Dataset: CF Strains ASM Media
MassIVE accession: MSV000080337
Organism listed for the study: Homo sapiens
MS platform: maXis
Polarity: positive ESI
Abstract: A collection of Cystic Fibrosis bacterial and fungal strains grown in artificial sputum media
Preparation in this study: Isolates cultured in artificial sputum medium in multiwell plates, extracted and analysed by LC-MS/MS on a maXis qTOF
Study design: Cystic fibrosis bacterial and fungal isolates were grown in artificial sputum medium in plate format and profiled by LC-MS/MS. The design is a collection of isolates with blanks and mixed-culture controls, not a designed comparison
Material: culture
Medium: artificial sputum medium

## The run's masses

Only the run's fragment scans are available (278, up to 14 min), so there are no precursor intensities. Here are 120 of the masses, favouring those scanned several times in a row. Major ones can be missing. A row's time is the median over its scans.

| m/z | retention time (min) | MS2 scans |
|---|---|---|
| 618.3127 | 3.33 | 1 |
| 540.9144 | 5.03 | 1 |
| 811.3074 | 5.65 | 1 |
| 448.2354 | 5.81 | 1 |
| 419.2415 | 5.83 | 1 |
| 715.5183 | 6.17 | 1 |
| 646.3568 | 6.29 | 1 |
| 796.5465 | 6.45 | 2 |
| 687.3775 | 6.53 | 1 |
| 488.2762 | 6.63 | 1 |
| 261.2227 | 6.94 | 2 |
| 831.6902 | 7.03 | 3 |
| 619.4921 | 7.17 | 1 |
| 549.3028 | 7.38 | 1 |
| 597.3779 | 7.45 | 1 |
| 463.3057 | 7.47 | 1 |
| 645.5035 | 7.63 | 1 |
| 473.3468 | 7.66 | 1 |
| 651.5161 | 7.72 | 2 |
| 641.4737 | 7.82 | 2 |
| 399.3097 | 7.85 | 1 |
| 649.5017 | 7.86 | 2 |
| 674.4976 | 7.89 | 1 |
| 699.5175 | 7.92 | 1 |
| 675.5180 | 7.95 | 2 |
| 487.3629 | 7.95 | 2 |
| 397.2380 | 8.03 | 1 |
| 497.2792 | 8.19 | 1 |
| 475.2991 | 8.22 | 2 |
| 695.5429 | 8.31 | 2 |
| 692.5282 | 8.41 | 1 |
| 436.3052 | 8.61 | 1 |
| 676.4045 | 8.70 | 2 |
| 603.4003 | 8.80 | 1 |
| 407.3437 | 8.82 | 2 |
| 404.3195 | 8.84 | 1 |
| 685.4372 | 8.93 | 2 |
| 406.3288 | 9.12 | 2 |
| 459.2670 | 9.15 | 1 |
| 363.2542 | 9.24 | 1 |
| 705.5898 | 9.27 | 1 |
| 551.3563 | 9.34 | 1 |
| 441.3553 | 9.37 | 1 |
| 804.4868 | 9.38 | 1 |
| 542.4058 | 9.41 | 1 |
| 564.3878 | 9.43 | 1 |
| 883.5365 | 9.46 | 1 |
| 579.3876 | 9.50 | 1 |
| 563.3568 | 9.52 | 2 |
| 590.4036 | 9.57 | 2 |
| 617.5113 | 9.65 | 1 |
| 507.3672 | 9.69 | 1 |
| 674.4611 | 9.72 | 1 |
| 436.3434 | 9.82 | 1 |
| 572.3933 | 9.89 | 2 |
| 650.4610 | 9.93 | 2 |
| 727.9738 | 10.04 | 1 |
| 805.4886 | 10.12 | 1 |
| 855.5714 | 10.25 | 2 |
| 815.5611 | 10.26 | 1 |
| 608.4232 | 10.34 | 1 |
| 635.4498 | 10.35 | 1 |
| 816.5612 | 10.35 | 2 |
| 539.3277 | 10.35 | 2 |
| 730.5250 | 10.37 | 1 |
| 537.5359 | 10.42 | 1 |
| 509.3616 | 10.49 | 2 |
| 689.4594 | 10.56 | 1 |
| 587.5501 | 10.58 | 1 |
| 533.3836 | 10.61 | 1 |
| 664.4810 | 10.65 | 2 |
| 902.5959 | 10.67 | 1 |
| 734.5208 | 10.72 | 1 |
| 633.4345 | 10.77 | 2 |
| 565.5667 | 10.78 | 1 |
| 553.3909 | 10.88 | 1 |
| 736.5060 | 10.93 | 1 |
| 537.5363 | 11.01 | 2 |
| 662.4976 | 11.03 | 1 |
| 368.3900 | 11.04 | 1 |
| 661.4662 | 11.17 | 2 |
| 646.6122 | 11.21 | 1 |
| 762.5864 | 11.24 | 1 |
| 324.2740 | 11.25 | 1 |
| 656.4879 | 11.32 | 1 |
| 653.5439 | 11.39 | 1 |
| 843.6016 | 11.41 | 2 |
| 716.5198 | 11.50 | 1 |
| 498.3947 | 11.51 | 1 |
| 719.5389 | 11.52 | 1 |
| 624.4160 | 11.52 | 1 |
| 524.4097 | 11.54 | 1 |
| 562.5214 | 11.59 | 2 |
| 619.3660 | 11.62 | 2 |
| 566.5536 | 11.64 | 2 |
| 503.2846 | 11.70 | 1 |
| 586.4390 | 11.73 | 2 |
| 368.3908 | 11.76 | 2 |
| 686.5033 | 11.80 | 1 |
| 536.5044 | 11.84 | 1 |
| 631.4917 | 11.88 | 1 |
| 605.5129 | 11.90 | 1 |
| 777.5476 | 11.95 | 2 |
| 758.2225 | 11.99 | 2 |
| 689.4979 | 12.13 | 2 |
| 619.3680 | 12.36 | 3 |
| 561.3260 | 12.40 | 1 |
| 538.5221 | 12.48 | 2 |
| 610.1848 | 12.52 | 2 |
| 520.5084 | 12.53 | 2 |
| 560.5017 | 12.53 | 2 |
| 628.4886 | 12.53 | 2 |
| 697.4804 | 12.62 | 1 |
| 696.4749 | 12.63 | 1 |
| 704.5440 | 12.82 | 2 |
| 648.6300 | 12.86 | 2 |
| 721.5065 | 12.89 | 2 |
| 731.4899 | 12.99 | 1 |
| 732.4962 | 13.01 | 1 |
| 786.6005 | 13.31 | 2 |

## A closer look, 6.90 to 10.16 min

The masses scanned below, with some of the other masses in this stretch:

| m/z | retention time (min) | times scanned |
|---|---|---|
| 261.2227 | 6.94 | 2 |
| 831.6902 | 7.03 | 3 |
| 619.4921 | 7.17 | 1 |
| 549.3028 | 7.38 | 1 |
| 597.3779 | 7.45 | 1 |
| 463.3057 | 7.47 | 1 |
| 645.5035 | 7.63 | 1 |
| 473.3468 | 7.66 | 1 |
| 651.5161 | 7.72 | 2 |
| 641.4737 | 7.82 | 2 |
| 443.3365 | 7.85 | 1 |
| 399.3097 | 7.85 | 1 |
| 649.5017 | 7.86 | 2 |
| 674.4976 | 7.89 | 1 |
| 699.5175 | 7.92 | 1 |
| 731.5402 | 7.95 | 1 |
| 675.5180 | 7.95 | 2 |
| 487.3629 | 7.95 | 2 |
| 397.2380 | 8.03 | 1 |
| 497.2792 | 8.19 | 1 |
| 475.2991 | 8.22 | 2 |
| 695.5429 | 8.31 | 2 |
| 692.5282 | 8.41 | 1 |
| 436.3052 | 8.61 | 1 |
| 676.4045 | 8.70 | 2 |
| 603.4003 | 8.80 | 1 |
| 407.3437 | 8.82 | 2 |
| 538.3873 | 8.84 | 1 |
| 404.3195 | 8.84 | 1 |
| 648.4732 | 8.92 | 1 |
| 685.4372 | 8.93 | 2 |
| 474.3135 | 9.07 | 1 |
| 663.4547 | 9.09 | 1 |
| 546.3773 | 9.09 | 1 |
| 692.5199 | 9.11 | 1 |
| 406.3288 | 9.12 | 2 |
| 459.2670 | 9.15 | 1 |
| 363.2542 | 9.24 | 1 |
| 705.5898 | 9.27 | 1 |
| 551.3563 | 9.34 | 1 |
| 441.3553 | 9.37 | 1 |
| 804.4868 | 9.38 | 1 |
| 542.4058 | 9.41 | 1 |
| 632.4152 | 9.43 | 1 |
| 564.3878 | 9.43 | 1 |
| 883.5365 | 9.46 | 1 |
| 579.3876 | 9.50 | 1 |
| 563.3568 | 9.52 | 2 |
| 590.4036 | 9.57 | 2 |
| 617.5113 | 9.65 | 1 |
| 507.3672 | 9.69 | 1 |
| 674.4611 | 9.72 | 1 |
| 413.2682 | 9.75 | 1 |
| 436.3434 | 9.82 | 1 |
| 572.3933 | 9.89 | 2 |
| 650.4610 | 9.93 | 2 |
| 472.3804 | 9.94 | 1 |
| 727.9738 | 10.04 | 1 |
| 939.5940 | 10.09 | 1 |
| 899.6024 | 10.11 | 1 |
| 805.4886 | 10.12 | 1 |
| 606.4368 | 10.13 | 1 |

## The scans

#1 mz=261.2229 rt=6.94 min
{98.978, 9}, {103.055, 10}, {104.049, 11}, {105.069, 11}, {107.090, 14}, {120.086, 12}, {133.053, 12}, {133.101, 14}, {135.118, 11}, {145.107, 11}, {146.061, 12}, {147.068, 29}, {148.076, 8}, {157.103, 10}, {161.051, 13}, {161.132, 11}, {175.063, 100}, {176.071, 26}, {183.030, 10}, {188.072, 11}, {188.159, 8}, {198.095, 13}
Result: Best ion formula, uncertain: C18H29O+. A better scan would help confirm this. Some main peaks are unassigned, so the spectrum may be mixed.

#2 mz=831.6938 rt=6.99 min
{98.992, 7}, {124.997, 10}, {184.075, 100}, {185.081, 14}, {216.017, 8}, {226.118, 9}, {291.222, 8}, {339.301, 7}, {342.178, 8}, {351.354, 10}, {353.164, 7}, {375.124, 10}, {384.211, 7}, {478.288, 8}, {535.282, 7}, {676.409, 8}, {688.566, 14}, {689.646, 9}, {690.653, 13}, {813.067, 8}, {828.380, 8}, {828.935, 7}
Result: Best ion formula, uncertain: C47H96N2O7P+.
Peak formulas, by exact mass:
- m/z 124.997 C4HN2O3+
- m/z 226.118 C8H21NO4P+
- m/z 339.301 C20H39N2O2+
- m/z 688.566 C39H79NO6P+
- m/z 690.653 C41H89NO4P+

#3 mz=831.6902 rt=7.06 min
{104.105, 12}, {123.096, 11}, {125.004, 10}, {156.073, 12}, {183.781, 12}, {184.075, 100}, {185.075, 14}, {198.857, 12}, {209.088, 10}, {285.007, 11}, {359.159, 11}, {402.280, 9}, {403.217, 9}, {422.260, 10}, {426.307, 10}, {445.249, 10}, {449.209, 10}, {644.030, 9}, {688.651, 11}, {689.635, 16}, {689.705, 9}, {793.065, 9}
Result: Best ion formula, uncertain: C47H96N2O7P+.
Peak formulas, by exact mass:
- m/z 184.075 C12H10NO+

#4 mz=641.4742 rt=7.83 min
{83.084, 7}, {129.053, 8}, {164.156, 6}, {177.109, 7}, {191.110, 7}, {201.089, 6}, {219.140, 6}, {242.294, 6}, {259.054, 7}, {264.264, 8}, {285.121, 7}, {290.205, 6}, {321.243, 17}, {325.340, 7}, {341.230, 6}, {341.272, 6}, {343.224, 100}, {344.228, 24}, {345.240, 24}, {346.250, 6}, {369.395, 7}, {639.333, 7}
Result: Best ion formula, uncertain: C38H66NaO6+.
Peak formulas, by exact mass:
- m/z 129.053 C4H10NaO3+
- m/z 201.089 C11H14NaO2+
- m/z 219.140 C14H19O2+
- m/z 321.243 C20H33O3+

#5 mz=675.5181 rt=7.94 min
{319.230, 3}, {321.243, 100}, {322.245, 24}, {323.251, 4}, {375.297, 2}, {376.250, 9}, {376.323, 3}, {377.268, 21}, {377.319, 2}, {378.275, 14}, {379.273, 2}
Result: Best ion formula, uncertain: C39H72NaO7+.

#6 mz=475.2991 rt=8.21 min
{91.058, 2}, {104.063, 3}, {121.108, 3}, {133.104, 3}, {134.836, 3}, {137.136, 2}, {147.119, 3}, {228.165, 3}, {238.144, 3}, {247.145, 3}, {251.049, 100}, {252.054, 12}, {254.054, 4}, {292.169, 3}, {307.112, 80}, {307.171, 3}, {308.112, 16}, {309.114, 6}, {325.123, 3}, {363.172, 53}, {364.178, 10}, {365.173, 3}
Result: C28H44O4P+; most likely C28H43O4P as [M+H]+. No structure assigned. Class: Organic phosphoric acids and derivatives.
Peak formulas, by exact mass:
- m/z 307.112 C16H20O4P+
- m/z 363.172 C20H28O4P+

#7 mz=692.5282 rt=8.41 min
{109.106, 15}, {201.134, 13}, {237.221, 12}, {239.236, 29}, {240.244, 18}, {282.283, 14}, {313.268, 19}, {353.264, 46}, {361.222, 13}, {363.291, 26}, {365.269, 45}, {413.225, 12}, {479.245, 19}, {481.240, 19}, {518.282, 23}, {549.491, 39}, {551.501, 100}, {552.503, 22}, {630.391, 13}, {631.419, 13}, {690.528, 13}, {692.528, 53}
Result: Best ion formula, uncertain: C37H75NO8P+. A better scan would help confirm this.

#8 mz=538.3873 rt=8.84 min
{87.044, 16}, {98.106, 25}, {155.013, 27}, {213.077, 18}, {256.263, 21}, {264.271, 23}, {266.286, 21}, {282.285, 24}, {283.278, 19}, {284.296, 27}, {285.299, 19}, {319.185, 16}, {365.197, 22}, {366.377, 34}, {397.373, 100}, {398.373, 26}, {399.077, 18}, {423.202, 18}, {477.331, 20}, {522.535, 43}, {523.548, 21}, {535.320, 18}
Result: Best ion formula, uncertain: C27H57NO7P+.

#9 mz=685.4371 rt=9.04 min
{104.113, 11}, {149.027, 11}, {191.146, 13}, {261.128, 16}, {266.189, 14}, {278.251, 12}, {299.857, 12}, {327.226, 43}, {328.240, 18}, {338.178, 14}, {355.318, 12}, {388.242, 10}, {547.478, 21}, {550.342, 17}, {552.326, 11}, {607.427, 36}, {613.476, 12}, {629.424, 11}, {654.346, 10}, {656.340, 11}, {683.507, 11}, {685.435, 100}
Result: Composition C42H63NaO4P+; not identified further. This ion alone may not settle the call.

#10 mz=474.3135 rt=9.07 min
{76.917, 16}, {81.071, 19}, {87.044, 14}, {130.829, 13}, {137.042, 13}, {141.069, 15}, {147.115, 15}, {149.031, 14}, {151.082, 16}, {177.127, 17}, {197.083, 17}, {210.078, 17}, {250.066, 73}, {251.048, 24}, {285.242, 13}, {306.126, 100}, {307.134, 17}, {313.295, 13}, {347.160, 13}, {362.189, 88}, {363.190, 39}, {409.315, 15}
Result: Best ion formula, uncertain: C28H45NO3P+. A better scan would help confirm this.

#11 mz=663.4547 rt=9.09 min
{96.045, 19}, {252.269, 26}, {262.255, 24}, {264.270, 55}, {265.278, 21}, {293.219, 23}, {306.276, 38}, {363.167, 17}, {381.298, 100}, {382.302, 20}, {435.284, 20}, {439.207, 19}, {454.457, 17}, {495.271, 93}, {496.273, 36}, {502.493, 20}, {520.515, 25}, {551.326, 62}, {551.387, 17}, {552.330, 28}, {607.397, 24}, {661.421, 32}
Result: Composition C42H64O4P+; not identified further. A better scan would help confirm this. Some main peaks are unassigned, so the spectrum may be mixed.

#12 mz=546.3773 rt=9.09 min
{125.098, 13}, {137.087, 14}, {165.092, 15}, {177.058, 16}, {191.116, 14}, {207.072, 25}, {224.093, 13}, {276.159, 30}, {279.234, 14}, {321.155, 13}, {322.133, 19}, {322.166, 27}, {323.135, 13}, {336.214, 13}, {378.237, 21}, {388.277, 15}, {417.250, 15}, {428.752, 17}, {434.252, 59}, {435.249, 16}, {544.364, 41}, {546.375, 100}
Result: Fragments with one fitting formula: 125.098 C8H13O+.

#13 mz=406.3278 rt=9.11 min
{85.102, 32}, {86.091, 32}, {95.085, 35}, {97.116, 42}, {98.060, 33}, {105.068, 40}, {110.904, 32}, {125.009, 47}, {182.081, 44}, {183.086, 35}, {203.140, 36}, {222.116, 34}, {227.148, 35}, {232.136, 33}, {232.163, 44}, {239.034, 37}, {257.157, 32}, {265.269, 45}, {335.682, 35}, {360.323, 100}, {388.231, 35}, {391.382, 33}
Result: Neutral losses: CH2O2 to 360.323. Fragments with one fitting formula: 85.102 C6H13+.

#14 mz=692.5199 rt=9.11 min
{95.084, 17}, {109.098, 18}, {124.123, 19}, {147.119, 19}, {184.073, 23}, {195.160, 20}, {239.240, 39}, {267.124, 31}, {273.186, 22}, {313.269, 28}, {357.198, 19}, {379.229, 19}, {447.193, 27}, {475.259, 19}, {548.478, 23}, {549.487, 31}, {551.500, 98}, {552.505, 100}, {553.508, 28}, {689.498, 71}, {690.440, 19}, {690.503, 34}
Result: Best ion formula, uncertain: C37H75NO8P+.

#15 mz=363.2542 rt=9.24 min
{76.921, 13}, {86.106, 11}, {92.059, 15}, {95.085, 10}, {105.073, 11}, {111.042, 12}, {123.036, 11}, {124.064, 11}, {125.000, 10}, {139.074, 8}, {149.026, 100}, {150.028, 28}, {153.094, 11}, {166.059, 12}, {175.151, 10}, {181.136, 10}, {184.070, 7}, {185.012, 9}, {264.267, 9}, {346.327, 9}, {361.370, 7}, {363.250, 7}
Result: Composition C22H35O4+; not identified further. A better scan would help confirm this. Some main peaks are unassigned, so the spectrum may be mixed.

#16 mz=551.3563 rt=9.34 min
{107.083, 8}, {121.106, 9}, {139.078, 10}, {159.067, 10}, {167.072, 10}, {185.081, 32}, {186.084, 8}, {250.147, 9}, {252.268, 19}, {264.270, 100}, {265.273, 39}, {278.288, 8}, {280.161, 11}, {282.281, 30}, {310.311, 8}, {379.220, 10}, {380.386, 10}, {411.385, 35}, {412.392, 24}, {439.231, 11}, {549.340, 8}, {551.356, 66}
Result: Best ion formula, uncertain: C29H52NaO8+. A better scan would help confirm this. Some main peaks are unassigned, so the spectrum may be mixed.

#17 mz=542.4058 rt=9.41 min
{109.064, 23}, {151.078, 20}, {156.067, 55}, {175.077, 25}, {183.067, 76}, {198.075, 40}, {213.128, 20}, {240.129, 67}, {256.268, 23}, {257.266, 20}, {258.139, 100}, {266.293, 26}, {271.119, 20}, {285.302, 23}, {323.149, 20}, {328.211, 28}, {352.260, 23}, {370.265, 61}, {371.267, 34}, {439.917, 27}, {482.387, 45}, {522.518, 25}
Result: Best ion formula, uncertain: C30H56NO7+.

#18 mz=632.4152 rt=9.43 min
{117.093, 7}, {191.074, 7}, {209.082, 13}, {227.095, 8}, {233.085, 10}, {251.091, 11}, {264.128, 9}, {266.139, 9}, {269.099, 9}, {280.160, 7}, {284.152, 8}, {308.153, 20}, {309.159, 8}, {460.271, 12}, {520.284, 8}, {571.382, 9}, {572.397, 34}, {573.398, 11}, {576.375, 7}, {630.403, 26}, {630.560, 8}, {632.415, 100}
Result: Neutral losses: C2H4O2 to 572.397.

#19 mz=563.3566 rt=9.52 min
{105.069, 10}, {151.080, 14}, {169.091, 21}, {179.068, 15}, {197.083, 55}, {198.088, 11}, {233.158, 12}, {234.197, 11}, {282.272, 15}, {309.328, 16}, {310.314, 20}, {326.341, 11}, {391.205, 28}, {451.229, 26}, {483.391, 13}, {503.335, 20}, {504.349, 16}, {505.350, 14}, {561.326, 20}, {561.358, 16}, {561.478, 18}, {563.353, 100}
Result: Neutral losses: C2H4O2 to 503.335, HPO3 to 483.391.

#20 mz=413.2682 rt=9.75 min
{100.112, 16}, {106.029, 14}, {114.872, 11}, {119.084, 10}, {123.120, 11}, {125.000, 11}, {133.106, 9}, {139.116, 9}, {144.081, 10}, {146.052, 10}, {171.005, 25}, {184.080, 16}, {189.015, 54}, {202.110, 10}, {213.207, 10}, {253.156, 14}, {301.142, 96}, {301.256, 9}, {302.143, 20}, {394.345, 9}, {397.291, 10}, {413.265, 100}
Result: Tentatively Diisooctyl phthalate, CC(C)CCCCCOC(=O)c1ccccc1C(=O)OCCCCCC(C)C or a related isomer (C24H38O4, [M+Na]+). Class: Benzene and substituted derivatives.
Peak formulas, by exact mass:
- m/z 189.015 C8H6NaO4+
- m/z 253.156 C16H22NaO+
- m/z 301.142 C16H22NaO4+
- m/z 413.265 C24H38NaO4+ (precursor)

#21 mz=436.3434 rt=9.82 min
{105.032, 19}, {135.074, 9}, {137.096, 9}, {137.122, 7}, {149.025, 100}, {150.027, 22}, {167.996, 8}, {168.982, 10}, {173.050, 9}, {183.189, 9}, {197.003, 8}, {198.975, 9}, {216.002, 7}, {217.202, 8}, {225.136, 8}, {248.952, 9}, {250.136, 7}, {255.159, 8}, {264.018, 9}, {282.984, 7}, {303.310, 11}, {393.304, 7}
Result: Best ion formula, uncertain: C26H46NO4+.

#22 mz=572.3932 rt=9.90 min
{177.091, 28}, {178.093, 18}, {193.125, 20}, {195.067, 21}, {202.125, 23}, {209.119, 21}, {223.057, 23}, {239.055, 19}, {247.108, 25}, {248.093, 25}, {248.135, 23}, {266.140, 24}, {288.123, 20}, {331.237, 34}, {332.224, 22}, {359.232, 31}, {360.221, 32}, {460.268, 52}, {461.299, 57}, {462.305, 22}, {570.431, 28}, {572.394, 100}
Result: No annotation.

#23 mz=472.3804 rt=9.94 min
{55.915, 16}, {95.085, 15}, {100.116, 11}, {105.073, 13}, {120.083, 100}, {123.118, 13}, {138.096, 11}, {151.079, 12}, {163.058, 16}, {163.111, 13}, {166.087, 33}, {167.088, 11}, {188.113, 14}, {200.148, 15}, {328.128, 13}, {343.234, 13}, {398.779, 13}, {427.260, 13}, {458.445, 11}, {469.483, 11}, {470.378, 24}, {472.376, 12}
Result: Best ion formula, uncertain: C30H50NO3+. Some main peaks are unassigned, so the spectrum may be mixed.

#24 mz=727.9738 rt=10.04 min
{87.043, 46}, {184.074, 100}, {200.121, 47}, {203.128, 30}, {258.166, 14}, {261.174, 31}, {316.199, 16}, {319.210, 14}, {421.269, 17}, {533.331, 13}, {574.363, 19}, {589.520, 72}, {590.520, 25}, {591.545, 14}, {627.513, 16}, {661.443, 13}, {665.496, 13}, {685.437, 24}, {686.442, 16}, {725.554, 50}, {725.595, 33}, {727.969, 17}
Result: Fragments with one fitting formula: 87.043 C4H7O2+.

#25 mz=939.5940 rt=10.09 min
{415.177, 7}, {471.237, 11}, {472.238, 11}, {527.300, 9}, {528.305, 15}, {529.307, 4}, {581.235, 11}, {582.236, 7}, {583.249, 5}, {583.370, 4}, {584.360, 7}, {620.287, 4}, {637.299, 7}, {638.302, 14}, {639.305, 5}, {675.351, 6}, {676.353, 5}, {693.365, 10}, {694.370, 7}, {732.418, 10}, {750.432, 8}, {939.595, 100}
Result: [M+Na]+ of C56H84O10; best candidate, uncertain: CC(C)(C)c1cc(CCC(=O)OCC(CO)(COC(=O)CCc2cc(C(C)(C)C)c(O)c(C(C)(C)C)c2)COC(=O)CCc2cc(C(C)(C)C)c(O)c(C(C)(C)C)c2)cc(C(C)(C)C)c1O. This ion alone may not settle the call.
Peak formulas, by exact mass:
- m/z 415.177 C23H27O7+
- m/z 939.595 C56H84NaO10+ (precursor)

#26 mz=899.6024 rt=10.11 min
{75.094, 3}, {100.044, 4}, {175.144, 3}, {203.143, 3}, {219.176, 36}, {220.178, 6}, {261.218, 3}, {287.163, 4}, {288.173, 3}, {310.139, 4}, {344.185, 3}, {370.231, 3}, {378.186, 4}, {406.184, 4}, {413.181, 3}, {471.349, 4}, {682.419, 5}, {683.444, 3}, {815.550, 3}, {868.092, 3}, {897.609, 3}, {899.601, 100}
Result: Best ion formula, uncertain: C56H83O9+. This ion alone may not settle the call.

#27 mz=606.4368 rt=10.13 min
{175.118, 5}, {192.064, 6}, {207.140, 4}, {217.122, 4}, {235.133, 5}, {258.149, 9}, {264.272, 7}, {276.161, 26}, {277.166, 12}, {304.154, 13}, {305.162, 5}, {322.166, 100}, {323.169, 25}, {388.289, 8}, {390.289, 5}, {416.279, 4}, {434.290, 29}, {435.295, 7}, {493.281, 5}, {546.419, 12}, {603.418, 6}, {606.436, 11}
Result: Neutral losses: C2H4O2 to 546.419. Candidate ion formulas, none certain: C35H60NO7+, score 0.55. Assuming C35H60NO7+: fragment formulas: 546.419 C33H56NO5+, 434.290 C25H40NO5+, 322.166 C17H24NO5+, 304.154 C17H22NO4+, 276.161 C16H22NO3+, 258.149 C16H20NO2+, 235.133 C14H19O3+, 217.122 C14H17O2+, 207.140 C13H19O2+, 192.064 C10H10NO3+.

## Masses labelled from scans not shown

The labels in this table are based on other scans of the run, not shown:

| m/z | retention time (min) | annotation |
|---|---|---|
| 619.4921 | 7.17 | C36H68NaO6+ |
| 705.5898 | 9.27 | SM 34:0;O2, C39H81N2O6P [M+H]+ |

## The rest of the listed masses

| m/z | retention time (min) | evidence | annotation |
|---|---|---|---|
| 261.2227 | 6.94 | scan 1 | tentatively C18H29O+ (the spectrum may be mixed) |
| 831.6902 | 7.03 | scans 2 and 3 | tentatively C47H96N2O7P+ |
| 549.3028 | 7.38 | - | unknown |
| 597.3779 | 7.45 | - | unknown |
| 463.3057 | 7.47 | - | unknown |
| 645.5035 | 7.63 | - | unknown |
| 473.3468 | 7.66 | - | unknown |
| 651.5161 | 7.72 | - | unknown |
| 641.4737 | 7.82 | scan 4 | tentatively C38H66NaO6+ |
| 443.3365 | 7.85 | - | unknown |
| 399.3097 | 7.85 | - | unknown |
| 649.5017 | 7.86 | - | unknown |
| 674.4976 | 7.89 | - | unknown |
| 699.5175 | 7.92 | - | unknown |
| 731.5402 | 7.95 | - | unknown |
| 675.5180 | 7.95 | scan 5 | tentatively C39H72NaO7+ |
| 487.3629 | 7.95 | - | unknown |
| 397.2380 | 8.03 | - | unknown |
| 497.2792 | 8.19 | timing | probably [M+Na]+ of the molecule that gives 475.2991 (C28H43O4P) |
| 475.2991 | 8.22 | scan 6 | probably C28H43O4P [M+H]+ |
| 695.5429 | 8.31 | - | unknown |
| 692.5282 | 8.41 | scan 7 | tentatively C37H75NO8P+ |
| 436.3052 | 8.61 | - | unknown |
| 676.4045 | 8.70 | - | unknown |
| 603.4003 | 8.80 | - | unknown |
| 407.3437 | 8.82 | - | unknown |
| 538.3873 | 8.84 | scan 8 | tentatively C27H57NO7P+ |
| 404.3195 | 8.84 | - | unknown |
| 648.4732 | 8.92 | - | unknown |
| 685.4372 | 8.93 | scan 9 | probably C42H63NaO4P+ |
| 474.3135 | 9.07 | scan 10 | tentatively C28H45NO3P+ |
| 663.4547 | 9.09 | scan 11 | probably C42H64O4P+ (the spectrum may be mixed) |
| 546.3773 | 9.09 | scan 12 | unknown |
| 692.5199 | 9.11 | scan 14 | tentatively C37H75NO8P+ |
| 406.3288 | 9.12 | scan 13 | unknown |
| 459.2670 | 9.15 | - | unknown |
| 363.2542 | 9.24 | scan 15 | probably C22H35O4+ (the spectrum may be mixed) |
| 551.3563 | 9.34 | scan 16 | tentatively C29H52NaO8+ (the spectrum may be mixed) |
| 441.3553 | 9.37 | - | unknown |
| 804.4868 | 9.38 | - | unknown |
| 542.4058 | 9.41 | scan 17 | tentatively C30H56NO7+ |
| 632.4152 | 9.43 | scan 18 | unknown |
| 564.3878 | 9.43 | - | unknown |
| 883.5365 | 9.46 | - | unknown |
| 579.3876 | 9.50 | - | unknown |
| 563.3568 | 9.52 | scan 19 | unknown |
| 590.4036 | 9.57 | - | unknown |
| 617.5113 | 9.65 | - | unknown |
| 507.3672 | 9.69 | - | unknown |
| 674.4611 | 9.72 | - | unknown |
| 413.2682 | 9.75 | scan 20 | tentatively Diisooctyl phthalate or an isomer, C24H38O4 [M+Na]+, usually a lab contaminant |
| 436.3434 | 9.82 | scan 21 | tentatively C26H46NO4+ |
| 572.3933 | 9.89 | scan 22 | unknown |
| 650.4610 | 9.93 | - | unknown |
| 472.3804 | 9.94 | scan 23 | tentatively C30H50NO3+ (the spectrum may be mixed) |
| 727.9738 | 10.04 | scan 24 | unknown |
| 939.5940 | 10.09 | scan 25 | tentatively CC(C)(C)c1cc(CCC(=O)OCC(CO)(COC(=O)CCc2cc(C(C)(C)C)c(O)c(C(C)(C)C)c2)COC(=O)CCc2cc(C(C)(C)C)c(O)c(C(C)(C)C)c2)cc(C(C)(C)C)c1O, C56H84O10 [M+Na]+, usually a lab contaminant |
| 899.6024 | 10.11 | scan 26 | tentatively C56H83O9+ |
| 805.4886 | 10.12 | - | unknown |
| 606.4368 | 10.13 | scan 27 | unknown |

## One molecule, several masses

- At 8.22 min, 2 masses probably come from one molecule, C28H43O4P: 475.2991 [M+H]+ and 497.2792 [M+Na]+.